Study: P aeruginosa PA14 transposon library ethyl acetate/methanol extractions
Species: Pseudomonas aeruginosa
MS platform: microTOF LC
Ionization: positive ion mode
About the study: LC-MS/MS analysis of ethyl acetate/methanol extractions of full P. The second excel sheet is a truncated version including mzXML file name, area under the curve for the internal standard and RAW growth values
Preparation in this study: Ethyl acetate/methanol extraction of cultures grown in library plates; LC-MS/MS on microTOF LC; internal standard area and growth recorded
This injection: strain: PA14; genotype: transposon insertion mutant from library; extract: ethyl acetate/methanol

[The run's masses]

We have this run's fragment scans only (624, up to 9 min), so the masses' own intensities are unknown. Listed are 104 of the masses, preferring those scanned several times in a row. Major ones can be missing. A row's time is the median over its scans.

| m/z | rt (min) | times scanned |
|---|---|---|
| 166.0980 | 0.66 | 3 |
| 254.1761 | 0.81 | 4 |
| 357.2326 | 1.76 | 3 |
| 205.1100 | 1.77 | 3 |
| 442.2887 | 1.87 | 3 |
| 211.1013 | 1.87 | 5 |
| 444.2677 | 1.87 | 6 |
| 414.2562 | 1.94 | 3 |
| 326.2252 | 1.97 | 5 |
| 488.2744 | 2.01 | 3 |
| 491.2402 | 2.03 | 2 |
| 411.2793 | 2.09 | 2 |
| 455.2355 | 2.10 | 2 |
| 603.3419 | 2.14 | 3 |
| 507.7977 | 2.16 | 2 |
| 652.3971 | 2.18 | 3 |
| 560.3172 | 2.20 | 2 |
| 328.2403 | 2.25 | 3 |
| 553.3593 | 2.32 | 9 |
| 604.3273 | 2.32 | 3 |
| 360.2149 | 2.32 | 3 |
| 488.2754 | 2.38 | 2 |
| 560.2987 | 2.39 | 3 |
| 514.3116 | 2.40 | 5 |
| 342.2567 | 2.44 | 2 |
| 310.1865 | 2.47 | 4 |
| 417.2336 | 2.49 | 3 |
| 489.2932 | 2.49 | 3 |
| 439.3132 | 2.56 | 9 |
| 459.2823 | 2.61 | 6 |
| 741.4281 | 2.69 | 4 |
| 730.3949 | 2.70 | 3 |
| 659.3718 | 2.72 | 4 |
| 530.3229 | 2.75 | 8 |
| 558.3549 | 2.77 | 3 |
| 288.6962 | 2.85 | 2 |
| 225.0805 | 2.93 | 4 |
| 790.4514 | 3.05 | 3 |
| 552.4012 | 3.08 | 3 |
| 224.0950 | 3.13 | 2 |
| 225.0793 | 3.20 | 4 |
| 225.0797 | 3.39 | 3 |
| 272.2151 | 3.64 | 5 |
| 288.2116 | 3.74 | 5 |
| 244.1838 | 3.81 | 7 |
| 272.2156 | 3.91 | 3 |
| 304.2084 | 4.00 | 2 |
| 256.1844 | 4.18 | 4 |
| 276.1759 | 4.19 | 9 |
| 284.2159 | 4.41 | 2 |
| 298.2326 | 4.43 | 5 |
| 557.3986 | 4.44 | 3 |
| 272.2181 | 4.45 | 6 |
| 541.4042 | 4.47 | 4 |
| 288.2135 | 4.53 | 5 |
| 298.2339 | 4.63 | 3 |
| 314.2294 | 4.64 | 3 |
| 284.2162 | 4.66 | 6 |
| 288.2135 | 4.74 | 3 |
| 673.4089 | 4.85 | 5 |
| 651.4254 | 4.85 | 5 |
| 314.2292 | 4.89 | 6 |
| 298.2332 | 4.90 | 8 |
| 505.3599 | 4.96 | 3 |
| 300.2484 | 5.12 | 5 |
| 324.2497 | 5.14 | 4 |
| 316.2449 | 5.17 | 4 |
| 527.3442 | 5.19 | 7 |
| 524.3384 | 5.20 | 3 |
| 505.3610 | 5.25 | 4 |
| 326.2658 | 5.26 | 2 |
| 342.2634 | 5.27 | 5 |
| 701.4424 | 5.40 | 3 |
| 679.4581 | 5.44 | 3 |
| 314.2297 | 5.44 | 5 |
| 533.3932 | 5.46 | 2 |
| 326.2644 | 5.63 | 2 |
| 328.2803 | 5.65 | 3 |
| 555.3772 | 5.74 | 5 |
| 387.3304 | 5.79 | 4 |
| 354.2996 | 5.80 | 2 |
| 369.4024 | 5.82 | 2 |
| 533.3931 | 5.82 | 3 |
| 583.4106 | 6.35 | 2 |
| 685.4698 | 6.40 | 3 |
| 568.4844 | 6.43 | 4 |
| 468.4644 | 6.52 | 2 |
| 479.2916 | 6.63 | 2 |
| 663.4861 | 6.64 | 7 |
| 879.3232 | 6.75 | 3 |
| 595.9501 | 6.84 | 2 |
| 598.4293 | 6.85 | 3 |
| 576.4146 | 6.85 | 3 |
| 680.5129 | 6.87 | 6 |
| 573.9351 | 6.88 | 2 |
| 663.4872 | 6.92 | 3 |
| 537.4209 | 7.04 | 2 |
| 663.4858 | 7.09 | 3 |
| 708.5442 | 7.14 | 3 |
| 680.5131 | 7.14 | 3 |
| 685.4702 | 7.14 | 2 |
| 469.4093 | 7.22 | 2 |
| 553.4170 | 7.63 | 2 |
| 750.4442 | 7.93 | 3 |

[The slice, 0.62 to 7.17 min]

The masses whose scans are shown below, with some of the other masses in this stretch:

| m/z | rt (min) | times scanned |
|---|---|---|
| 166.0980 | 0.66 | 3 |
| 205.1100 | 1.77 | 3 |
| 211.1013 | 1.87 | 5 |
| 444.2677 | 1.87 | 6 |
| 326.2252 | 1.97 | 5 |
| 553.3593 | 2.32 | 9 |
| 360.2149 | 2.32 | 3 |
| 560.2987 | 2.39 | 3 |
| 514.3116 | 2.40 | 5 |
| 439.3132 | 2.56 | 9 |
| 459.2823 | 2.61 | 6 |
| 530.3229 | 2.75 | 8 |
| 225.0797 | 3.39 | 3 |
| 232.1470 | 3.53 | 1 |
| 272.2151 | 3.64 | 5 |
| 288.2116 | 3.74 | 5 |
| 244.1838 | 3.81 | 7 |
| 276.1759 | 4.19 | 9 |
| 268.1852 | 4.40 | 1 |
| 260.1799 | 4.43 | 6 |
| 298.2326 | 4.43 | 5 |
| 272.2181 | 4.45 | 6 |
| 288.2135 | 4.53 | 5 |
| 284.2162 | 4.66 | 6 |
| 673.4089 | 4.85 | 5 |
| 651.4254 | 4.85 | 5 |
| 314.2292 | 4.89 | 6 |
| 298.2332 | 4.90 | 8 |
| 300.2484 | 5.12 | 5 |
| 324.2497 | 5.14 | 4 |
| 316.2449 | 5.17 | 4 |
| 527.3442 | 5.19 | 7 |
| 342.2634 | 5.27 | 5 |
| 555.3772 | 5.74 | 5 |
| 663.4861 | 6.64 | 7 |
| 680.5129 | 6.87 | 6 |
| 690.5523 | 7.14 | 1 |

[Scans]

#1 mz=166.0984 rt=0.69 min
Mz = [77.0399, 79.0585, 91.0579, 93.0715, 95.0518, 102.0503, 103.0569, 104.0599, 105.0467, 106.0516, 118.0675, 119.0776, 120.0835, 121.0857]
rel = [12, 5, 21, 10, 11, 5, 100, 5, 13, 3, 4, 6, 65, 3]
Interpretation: Ion formula probably C8H12N3O+. A better scan would help confirm this. Much of the strong signal is not assigned to this ion.

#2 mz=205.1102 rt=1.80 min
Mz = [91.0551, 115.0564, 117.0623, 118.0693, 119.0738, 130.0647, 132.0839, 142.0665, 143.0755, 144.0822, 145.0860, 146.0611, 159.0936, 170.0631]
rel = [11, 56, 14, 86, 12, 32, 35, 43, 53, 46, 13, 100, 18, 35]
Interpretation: Reads as calcium adduct ion (CaC6H19N3O2+). Estimated probability 0.71.

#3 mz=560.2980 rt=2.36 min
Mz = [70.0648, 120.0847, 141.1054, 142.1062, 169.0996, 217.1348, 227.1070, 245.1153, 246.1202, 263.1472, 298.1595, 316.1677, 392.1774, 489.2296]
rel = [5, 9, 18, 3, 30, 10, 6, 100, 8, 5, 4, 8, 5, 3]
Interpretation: Ion C24H42N5O10+, likely [M+H]+ of C24H41N5O10; structure open. A better scan would help confirm this. Estimated probability 0.75.
Peak assignments:
  70.0648 = C4H8N+
  169.0996 = C13H13+
  217.1348 = C13H17N2O+
  227.1070 = C15H15O2+
  392.1774 = C14H26N5O8+
Possible structures for C24H41N5O10 [M+H]+ (probability):
  CCC(C)C(NC(=O)C(CCC(=O)O)NC(=O)C(N)C(C)O)C(=O)N1CCCC1C(=O)NC(C(=O)O)C(C)O (in silico), p=0.09
  CC(C)CC(NC(=O)C(CCC(=O)O)NC(=O)C(N)C(C)O)C(=O)N1CCCC1C(=O)NC(C(=O)O)C(C)O (in silico), p=0.05
  none of these, p=0.86

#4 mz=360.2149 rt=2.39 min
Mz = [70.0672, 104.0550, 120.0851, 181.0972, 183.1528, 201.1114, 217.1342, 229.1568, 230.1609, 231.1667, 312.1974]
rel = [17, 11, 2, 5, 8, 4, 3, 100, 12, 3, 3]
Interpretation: Ion formula probably C21H30NO4+. A better scan would help confirm this. Estimated probability 0.55.
Peak assignments:
  201.1114 = C10H17O4+
  229.1568 = C16H21O+

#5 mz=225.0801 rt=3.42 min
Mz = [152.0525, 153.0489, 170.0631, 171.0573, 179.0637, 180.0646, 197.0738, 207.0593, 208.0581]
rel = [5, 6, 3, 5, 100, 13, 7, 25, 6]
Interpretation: Ion formula probably C12H9N4O+. Much of the strong signal is not assigned to this ion.

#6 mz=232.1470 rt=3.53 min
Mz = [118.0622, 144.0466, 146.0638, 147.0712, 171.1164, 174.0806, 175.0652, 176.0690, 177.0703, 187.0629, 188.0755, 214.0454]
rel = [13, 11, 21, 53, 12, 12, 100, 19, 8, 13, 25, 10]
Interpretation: Reads as calcium adduct ion (CaC9H24N2O2+). Estimated probability 0.68.

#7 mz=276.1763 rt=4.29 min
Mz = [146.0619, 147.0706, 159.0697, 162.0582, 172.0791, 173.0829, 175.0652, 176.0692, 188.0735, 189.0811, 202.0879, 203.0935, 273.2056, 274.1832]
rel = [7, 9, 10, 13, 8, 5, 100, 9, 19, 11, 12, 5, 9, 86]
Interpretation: Reads as calcium adduct ion (CaC16H28O+). Estimated probability 0.73.

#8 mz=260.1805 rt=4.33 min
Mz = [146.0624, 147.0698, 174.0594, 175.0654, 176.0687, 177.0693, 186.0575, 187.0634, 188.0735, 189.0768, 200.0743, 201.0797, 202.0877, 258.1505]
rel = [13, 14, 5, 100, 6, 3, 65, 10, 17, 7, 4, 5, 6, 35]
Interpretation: Reads as calcium adduct ion (CaC11H28N2O2+). Estimated probability 0.64.

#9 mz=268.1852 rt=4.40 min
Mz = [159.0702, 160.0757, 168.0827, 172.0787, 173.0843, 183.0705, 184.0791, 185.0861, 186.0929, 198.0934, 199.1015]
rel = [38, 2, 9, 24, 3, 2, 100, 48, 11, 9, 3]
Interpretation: Reads as calcium adduct ion (CaC13H28N2O+). Estimated probability 0.77.

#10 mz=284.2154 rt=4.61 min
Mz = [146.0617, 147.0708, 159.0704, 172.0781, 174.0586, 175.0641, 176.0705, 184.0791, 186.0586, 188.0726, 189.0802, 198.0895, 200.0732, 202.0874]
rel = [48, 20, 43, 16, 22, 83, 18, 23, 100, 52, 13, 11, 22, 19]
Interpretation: Reads as calcium adduct ion (CaC14H32N2O+). Estimated probability 0.84.

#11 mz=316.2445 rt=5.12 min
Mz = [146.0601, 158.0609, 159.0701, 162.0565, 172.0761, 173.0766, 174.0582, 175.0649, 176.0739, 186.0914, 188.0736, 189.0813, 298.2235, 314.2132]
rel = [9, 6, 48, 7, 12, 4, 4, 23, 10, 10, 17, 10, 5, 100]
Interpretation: Reads as calcium adduct ion (CaC15H36N2O2+). Estimated probability 0.79.

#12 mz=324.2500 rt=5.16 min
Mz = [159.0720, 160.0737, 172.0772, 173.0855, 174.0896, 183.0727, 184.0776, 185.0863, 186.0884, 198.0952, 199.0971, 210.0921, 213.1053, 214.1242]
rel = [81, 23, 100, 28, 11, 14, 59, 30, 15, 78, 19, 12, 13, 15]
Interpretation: Reads as calcium adduct ion (CaC17H36N2O+). Estimated probability 0.70.

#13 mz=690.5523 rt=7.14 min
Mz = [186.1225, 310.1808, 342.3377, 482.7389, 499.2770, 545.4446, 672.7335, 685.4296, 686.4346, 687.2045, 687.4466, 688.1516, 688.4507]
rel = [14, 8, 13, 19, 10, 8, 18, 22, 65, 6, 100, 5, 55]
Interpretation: Ion formula probably C38H77NO7P+. A better scan would help confirm this.

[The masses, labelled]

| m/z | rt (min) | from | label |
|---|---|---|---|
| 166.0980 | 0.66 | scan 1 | tentatively C8H12N3O+ (the spectrum may be mixed) |
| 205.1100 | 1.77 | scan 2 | probably a calcium adduct ion |
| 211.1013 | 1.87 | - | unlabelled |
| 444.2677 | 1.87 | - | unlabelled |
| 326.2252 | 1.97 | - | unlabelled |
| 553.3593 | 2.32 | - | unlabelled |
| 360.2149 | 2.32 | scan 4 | tentatively C21H30NO4+ |
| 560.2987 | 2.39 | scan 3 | probably C24H41N5O10 [M+H]+ |
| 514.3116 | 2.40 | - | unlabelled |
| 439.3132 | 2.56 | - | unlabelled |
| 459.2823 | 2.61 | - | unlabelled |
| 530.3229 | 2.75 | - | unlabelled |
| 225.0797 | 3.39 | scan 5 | tentatively C12H9N4O+ (the spectrum may be mixed) |
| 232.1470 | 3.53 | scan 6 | probably a calcium adduct ion |
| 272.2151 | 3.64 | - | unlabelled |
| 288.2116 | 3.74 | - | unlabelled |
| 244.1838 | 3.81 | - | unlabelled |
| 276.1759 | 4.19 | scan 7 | probably a calcium adduct ion |
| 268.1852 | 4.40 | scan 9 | probably a calcium adduct ion |
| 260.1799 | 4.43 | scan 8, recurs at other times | probably a calcium adduct ion (perhaps background, or a peak's tail) |
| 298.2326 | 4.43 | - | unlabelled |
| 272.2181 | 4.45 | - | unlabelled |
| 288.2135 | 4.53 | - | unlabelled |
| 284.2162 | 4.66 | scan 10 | probably a calcium adduct ion |
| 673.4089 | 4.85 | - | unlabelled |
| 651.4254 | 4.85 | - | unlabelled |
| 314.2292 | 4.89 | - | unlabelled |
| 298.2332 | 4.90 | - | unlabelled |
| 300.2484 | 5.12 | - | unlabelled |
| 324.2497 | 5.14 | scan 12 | probably a calcium adduct ion |
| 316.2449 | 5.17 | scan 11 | probably a calcium adduct ion |
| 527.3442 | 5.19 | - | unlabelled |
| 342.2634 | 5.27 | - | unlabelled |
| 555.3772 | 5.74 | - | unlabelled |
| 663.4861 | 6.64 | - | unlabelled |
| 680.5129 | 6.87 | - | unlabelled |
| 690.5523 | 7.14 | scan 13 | tentatively C38H77NO7P+ |